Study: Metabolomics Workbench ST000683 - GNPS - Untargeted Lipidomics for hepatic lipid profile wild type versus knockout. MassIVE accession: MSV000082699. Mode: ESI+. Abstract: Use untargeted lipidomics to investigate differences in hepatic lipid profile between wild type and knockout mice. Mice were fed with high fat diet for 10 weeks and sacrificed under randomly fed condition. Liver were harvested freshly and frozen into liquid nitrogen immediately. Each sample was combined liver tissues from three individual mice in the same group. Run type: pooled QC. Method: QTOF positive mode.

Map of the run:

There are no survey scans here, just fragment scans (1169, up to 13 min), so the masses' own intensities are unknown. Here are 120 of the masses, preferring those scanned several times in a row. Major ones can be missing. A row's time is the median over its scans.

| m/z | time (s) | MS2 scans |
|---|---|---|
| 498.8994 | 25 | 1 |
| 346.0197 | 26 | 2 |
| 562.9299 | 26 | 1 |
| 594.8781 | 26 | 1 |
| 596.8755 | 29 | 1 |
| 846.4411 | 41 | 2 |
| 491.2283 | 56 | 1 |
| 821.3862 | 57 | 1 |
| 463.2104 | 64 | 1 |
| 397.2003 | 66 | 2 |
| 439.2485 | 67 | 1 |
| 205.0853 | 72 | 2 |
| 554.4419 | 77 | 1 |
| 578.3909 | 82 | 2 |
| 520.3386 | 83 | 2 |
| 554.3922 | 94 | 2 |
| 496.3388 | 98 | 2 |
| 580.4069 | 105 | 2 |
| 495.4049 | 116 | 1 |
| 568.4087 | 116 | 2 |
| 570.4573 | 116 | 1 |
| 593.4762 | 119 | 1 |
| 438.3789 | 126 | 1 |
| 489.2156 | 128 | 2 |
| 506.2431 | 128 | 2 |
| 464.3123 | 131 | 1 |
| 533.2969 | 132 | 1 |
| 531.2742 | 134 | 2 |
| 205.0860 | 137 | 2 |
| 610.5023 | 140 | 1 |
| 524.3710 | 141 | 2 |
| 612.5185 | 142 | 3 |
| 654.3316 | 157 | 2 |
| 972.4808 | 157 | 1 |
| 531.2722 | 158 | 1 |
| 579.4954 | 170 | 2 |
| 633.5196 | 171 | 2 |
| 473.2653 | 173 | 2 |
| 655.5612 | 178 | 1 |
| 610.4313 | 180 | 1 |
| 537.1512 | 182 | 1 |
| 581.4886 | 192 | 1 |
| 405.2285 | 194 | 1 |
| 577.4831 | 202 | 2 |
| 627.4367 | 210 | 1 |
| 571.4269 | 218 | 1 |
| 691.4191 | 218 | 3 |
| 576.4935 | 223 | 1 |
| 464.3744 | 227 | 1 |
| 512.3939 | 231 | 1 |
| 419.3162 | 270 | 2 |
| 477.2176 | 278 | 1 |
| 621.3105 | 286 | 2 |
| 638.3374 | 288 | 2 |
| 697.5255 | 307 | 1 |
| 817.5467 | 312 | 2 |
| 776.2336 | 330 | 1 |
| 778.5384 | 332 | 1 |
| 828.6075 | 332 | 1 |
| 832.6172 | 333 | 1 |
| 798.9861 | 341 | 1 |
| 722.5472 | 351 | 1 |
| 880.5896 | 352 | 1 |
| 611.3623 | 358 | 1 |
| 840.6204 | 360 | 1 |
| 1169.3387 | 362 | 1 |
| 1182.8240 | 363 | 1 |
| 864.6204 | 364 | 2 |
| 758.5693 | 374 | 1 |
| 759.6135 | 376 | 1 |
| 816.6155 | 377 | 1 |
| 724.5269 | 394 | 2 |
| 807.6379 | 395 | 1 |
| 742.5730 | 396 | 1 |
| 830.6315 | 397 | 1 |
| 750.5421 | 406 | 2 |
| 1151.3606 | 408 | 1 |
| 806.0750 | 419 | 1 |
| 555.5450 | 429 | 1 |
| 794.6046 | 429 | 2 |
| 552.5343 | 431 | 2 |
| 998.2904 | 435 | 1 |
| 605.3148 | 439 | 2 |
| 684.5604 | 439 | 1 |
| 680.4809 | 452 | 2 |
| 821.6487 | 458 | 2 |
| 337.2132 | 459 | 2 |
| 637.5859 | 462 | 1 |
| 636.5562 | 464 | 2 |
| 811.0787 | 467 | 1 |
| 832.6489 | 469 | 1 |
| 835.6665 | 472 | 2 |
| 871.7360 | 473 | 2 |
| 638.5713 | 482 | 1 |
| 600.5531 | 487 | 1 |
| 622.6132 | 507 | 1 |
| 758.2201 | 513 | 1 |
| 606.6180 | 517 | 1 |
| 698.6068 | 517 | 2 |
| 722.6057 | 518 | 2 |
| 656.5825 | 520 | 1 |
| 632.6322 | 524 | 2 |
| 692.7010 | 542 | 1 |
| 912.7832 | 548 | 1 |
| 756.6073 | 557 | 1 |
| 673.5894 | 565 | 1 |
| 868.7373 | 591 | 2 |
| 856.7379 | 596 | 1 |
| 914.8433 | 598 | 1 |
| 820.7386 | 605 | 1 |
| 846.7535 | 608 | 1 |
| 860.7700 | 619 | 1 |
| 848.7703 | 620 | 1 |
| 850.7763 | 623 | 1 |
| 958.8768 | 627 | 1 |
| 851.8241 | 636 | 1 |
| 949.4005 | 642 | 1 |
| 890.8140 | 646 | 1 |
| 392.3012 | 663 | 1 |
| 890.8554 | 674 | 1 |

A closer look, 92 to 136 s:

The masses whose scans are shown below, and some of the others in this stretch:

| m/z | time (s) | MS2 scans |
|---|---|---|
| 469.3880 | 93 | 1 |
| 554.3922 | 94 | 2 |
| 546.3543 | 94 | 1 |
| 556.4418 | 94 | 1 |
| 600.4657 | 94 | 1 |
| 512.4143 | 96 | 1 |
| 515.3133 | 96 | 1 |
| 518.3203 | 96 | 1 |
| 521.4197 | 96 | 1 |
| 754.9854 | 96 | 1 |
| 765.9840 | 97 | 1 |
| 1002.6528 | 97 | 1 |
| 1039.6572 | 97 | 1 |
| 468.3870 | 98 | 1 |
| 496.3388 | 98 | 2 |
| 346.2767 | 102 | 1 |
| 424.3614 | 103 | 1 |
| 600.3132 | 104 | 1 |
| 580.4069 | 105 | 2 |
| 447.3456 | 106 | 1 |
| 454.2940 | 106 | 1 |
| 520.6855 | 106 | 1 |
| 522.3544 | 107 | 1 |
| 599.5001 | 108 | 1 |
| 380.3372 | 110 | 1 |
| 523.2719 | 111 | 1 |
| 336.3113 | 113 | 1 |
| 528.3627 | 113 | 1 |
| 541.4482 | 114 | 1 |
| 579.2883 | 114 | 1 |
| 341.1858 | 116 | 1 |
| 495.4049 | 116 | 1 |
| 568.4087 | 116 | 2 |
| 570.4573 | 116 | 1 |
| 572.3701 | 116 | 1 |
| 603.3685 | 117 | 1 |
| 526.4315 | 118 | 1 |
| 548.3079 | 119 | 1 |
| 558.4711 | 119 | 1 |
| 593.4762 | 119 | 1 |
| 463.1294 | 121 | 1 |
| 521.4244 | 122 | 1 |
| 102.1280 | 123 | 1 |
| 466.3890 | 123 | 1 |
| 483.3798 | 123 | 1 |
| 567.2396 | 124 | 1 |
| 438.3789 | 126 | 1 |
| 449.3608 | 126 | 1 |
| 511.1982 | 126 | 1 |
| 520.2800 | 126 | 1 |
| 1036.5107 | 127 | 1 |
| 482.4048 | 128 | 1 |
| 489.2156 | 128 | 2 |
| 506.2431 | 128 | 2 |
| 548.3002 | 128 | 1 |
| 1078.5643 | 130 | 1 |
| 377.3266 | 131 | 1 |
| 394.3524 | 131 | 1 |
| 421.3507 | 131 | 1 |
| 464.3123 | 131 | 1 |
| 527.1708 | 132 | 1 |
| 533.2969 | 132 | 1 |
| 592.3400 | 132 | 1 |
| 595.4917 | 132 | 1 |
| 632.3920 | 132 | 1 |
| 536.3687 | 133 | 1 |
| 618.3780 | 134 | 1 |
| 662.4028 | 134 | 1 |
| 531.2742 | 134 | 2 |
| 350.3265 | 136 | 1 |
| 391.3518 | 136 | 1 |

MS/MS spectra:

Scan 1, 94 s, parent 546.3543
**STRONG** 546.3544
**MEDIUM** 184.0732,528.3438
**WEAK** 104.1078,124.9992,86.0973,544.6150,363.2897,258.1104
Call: Fragments are those of a lysophosphatidylcholine. Mass fits LPC 20:3, C28H52NO7P, as [M+H]+.

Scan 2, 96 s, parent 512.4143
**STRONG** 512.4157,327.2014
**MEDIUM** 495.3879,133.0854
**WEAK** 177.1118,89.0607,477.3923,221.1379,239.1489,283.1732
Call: Ion C26H58NO8+, likely [M+NH4]+ of C26H54O8; structure open. Likely class: Organooxygen compounds.
Structure candidates for C26H54O8 [M+NH4]+, most likely first:
Dodecylheptaglycol, CCCCCCCCCCCCOCCOCCOCCOCCOCCOCCOCCO: 0.18
CCCCCCCCCCC(C)OCCOCCOCCOCCOCCOCCOCCO (in silico): 0.07
CCCCCCCC(CCCC)OCCOCCOCCOCCOCCOCCOCCO: 0.06
not listed: 0.69

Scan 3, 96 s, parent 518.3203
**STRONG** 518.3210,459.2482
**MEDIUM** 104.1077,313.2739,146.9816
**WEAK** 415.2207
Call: Lipid LPC 16:0 (C24H50NO7P, [M+Na]+), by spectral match. Class: lysophosphatidylcholine.

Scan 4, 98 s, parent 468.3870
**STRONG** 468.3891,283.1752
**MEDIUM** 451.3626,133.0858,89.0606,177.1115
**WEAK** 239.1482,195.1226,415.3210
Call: Ion C24H54NO7+, likely [M+NH4]+ of C24H50O7; structure open. Likely class: Organooxygen compounds.
Structure candidates for C24H50O7 [M+NH4]+, most likely first:
Hexaethylene glycol monododecyl ether, CCCCCCCCCCCCOCCOCCOCCOCCOCCOCCO: 0.45
CCCCCCCCCCC(C)OCCOCCOCCOCCOCCOCCO (in silico): 0.04
CCCCCCCC(CCCC)OCCOCCOCCOCCOCCOCCO: 0.03
not listed: 0.48

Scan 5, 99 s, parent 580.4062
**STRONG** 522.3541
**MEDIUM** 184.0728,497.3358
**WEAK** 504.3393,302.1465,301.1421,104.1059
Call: Unknown.

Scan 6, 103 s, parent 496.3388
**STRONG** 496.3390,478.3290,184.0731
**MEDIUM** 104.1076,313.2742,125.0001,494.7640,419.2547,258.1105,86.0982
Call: Comes out with scan 3, and the two masses fit one molecule, C24H50NO7P, as [M+Na]+ there and [M+H]+ here. lysophosphatidylcholine; LPC 16:0; C24H50NO7P; [M+H]+.

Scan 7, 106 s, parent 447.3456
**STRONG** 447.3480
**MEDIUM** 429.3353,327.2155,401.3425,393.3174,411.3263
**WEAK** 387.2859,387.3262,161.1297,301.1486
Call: The ion is C28H47O4+.
Structure candidates for C28H46O4 [M+H]+, most likely first:
Ganocalidophin C, CC(CCC(C)C(C)(C)O)C1CCC2(O)C3=CC(=O)C4CC(O)CCC4(C)C3CCC12C: 0.20
CC(C)C(C)CCC(C)C1CCC2(O)C3=CC(=O)C4CC(O)C(O)CC4(C)C3CCC12C: 0.10
3,5,9-Trihydroxyergost-7-en-6-one, CC(C)C(C)CCC(C)C1CCC2C3=CC(=O)C4(O)CC(O)CCC4(C)C3(O)CCC21C: 0.07
Psathergosterol C, CC(CCC(C)C(C)(C)O)C1C(O)CC2C3=CC(=O)C4CC(O)CCC4(C)C3CCC21C: 0.04
not listed: 0.59

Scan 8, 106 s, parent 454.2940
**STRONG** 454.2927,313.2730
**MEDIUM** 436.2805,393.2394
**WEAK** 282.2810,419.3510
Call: Lipid: LPE 16:0 (C21H44NO7P, [M+H]+).

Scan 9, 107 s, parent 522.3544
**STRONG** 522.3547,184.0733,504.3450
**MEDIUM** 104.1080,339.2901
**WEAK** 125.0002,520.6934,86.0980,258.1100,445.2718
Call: Level 3: LPC 18:1 | C26H52NO7P | [M+H]+. The chain is known only by its carbons and double bonds.

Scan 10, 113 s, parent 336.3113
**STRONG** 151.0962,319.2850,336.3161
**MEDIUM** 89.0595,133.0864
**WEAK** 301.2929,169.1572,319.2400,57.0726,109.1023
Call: Likely Triethylene Glycol Monododecyl Ether, CCCCCCCCCCCCOCCOCCOCCO or a close isomer (C18H38O4, [M+NH4]+). Likely class: Organooxygen compounds.

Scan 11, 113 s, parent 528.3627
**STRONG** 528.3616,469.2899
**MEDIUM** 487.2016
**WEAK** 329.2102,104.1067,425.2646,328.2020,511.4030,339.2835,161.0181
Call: Neutral losses: C3H9N to 469.2899. By mass alone: 104.1067 C5H14NO+.

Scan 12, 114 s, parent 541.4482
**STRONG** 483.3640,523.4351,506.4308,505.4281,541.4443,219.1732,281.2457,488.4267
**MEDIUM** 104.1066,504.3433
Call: Neutral losses: 2 H2O to 505.4281. By mass alone: 104.1066 C5H14NO+. Commonly read as 104.1066 (choline), though other structures fit.

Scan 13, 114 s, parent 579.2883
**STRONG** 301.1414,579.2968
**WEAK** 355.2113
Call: The ion is C32H44NaO8+.

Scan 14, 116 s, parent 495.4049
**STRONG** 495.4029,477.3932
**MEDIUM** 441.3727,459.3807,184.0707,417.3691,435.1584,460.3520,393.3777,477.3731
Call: Ranked ion formulas (unconfirmed): C30H55O5+, score 0.88. Top candidate: [M+H]+ of C30H54O5. Neutral losses: H2O to 477.3932, 3 H2O to 441.3727.

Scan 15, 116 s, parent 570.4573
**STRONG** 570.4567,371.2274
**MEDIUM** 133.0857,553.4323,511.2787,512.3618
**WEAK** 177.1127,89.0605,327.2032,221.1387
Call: Ion C29H64NO9+, likely [M+NH4]+ of C29H60O9; structure open. Likely class: Organooxygen compounds.
Structure candidates for C29H60O9 [M+NH4]+, most likely first:
CCCCCCCCCCCC(C)OCCOCCOCCOCCOCCOCCOCCOCCO: 0.23
CCCCCCCCCCCCCOCCOCCOCCOCCOCCOCCOCCOCCO: 0.06
CCCCCCC(CCCCCC)OCCOCCOCCOCCOCCOCCOCCOCCO (in silico): 0.03
not listed: 0.68

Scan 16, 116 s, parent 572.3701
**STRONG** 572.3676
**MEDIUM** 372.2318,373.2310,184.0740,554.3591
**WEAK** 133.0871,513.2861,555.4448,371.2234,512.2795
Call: lysophosphatidylcholine; LPC 22:4; C30H54NO7P; [M+H]+.

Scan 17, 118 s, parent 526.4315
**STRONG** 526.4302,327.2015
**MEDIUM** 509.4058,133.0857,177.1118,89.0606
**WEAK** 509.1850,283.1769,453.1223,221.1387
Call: Ion C27H60NO8+, likely [M+NH4]+ of C27H56O8; structure open. Likely class: Organooxygen compounds.

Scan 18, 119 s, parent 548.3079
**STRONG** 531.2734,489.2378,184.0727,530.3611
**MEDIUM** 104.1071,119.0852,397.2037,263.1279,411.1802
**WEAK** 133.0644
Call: By mass alone: 119.0852 C9H11+, 104.1071 C5H14NO+. Commonly read as 104.1071 (choline), though other structures fit.

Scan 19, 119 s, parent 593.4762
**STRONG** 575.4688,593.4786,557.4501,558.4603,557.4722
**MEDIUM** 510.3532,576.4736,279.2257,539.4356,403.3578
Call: Best ion formula, uncertain: C36H65O6+. A better scan would help confirm this.

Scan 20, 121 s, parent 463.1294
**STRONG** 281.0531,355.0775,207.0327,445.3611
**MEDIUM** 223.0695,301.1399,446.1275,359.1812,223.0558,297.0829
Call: Likely siloxane background ion.

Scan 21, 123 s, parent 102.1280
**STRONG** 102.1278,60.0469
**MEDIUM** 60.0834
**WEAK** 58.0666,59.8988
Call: Best ion formula, uncertain: C6H16N+.

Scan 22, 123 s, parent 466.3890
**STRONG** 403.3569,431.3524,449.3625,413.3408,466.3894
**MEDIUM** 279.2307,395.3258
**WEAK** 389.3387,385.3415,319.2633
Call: The ion is C28H52NO4+.

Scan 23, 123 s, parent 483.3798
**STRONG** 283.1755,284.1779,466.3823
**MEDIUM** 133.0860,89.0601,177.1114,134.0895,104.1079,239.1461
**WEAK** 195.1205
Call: By mass alone: 133.0860 C6H13O3+, 89.0601 C4H9O2+. Commonly read as 133.0860 (polyethylene glycol unit), 89.0601 (polyethylene glycol unit), though other structures fit.

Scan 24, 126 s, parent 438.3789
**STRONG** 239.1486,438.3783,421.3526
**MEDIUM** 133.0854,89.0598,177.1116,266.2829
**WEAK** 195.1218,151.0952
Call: Ion C23H52NO6+, likely [M+NH4]+ of C23H48O6; structure open. Likely class: Organooxygen compounds.
Structure candidates for C23H48O6 [M+NH4]+, most likely first:
2-[2-[2-[2-(2-tridecoxyethoxy)ethoxy]ethoxy]ethoxy]ethanol, CCCCCCCCCCCCCOCCOCCOCCOCCOCCO: 0.20
CCCCCCCCCCCC(C)OCCOCCOCCOCCOCCO (in silico): 0.08
CC(C)CC(C)CCCC(C)CCOCCOCCOCCOCCOCCO: 0.03
not listed: 0.69

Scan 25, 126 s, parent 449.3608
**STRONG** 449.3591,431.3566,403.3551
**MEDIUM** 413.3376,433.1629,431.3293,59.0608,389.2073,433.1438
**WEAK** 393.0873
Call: Neutral losses: CH2O2 to 403.3551. By mass alone: 59.0608 C2H7N2+.

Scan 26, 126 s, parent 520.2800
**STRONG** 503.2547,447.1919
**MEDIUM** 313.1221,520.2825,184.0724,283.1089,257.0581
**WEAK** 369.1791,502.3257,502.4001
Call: Neutral losses: NH3 to 503.2547.

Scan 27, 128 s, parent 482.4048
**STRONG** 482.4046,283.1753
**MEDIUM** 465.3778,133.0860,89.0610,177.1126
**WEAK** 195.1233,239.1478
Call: Ion C25H56NO7+, likely [M+NH4]+ of C25H52O7; structure open. Likely class: Organooxygen compounds.
Structure candidates for C25H52O7 [M+NH4]+, most likely first:
CCCCCCCCCCCCCOCCOCCOCCOCCOCCOCCO: 0.22
CCCCCCCCCCCC(C)OCCOCCOCCOCCOCCOCCO (in silico): 0.10
not listed: 0.68

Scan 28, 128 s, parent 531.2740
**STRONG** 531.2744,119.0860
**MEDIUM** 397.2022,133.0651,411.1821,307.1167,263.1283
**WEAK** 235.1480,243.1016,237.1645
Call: Best ion formula, uncertain: C33H39O6+. This ion alone may not settle the call.

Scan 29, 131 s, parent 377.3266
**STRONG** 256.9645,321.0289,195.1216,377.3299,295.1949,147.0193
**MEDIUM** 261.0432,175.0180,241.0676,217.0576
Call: Best ion formula, uncertain: C21H45O5+.

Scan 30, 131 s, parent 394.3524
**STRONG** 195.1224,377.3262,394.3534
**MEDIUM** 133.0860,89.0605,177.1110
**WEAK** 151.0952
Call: Ion C21H48NO5+, likely [M+NH4]+ of C21H44O5; structure open. Likely class: Organooxygen compounds.
Structure candidates for C21H44O5 [M+NH4]+, most likely first:
2-[2-[2-(2-tridecoxyethoxy)ethoxy]ethoxy]ethanol, CCCCCCCCCCCCCOCCOCCOCCOCCO: 0.26
2-[2-[2-[2-(11-methyldodecoxy)ethoxy]ethoxy]ethoxy]ethanol, CC(C)CCCCCCCCCCOCCOCCOCCOCCO: 0.03
not listed: 0.71

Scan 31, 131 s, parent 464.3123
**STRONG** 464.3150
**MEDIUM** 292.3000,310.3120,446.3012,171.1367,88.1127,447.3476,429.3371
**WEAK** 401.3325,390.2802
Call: Probably LPE O-18:2, C23H46NO6P, as [M+H]+. A better scan would help confirm this.

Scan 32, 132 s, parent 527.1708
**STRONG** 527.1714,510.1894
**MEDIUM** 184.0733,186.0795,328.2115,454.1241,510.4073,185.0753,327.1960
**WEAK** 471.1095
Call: Best ion formula, uncertain: C23H38KO7P2+. This ion alone may not settle the call.

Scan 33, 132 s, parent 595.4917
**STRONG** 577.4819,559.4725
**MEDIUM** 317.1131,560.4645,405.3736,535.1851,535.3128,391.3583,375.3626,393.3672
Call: Best ion formula, uncertain: C36H67O6+. A better scan would help confirm this.

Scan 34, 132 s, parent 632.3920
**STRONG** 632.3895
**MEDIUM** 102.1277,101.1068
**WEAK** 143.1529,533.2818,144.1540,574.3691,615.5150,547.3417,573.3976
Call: By mass alone: 102.1277 C6H16N+, 101.1068 C5H13N2+.

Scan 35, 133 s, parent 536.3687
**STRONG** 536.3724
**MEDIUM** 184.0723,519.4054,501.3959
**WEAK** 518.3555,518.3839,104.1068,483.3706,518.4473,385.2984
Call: LPC 19:1, C27H54NO7P, [M+H]+; lysophosphatidylcholine by its class-specific fragments.

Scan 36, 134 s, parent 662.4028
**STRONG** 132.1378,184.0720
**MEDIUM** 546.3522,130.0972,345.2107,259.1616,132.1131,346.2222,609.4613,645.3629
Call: By mass alone: 132.1378 C7H18NO+, 132.1131 C5H14N3O+, 130.0972 C5H12N3O+.

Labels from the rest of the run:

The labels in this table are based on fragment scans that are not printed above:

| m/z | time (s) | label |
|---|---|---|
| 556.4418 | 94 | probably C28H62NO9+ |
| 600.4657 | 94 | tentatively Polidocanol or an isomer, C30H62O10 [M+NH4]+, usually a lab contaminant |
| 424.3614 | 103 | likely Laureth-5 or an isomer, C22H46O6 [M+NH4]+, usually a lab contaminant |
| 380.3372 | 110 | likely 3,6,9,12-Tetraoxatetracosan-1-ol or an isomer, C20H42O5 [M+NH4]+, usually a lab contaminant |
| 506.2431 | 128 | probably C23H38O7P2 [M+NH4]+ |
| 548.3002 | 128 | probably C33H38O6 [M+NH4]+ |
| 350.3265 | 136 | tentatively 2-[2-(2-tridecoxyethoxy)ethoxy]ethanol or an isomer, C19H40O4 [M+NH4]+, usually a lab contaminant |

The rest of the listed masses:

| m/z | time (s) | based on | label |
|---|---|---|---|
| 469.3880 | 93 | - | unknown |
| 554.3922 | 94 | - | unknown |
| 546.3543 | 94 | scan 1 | LPC 20:3, C28H52NO7P [M+H]+ |
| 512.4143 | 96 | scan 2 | probably C26H54O8 [M+NH4]+ |
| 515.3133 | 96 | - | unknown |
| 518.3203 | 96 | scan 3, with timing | probably [M+Na]+ of the molecule that gives 496.3388 (LPC 16:0) |
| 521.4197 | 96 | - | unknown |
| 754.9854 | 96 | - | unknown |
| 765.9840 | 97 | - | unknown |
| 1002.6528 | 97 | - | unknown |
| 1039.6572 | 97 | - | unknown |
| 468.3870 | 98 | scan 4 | probably C24H50O7 [M+NH4]+ |
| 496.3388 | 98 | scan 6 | LPC 16:0, C24H50NO7P [M+H]+ |
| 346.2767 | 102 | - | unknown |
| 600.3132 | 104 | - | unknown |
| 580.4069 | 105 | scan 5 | unknown |
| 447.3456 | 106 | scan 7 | C28H47O4+ |
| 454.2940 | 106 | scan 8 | LPE 16:0, C21H44NO7P [M+H]+ |
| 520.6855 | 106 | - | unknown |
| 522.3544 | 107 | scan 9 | LPC 18:1, C26H52NO7P [M+H]+ |
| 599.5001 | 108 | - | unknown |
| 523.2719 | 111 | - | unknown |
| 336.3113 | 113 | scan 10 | likely Triethylene Glycol Monododecyl Ether or an isomer, C18H38O4 [M+NH4]+, usually a lab contaminant |
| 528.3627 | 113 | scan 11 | unknown |
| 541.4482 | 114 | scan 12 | unknown |
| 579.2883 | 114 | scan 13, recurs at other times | C32H44NaO8+ (perhaps background, or a peak's tail) |
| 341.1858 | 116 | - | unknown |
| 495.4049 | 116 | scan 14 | unknown |
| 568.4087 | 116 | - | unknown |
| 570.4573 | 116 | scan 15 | probably C29H60O9 [M+NH4]+, in a PEG-type series, so probably a contaminant |
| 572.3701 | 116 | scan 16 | LPC 22:4, C30H54NO7P [M+H]+ |
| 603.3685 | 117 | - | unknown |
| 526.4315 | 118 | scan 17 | probably C27H56O8 [M+NH4]+, in a PEG-type series, so probably a contaminant |
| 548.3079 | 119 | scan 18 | unknown |
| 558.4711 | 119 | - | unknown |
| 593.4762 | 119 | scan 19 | tentatively C36H65O6+ |
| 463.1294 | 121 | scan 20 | probably a siloxane background ion |
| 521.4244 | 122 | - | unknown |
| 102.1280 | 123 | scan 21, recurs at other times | tentatively C6H16N+ (perhaps background, or a peak's tail) |
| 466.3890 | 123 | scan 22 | C28H52NO4+ |
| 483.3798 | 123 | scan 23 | unknown |
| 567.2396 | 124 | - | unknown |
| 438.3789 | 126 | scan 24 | probably C23H48O6 [M+NH4]+, in a PEG-type series, so probably a contaminant |
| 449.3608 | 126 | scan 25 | unknown |
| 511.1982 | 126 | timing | probably [M+Na]+ of the molecule that gives 506.2431 (C23H38O7P2) |
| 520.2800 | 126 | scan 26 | unknown |
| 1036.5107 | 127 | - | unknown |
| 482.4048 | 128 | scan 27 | probably C25H52O7 [M+NH4]+, in a PEG-type series, so probably a contaminant |
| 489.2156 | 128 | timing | probably [M+H]+ of the molecule that gives 506.2431 (C23H38O7P2) |
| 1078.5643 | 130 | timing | probably [2M+NH4]+ of the molecule that gives 548.3002 (C33H38O6) |
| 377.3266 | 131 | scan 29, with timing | probably [M+H]+ of the molecule that gives 394.3524 (C21H44O5), in a PEG-type series, so probably a contaminant |
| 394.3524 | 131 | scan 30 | probably C21H44O5 [M+NH4]+, in a PEG-type series, so probably a contaminant |
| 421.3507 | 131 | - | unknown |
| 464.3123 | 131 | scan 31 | likely LPE O-18:2, C23H46NO6P [M+H]+ |
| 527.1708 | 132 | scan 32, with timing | probably [M+K]+ of the molecule that gives 506.2431 (C23H38O7P2) |
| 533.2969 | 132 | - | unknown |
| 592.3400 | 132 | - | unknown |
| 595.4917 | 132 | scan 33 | tentatively C36H67O6+ |
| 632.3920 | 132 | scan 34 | unknown |
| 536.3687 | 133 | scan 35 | LPC 19:1, C27H54NO7P [M+H]+ |
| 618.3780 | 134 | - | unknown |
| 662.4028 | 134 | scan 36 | unknown |
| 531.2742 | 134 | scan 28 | tentatively C33H39O6+ |
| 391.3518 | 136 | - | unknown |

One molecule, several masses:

- At 98 s, 2 masses probably come from one molecule, LPC 16:0 (C24H50NO7P): 496.3388 [M+H]+ and 518.3203 [M+Na]+.
- At 128 s, 4 masses probably come from one molecule, C23H38O7P2: 506.2431 [M+NH4]+, 489.2156 [M+H]+, 511.1982 [M+Na]+ and 527.1708 [M+K]+.
- At 128 s, 2 masses probably come from one molecule, C33H38O6: 548.3002 [M+NH4]+ and 1078.5643 [2M+NH4]+.
- At 131 s, 2 masses probably come from one molecule, C21H44O5, in a PEG-type series, so probably a contaminant: 394.3524 [M+NH4]+ and 377.3266 [M+H]+.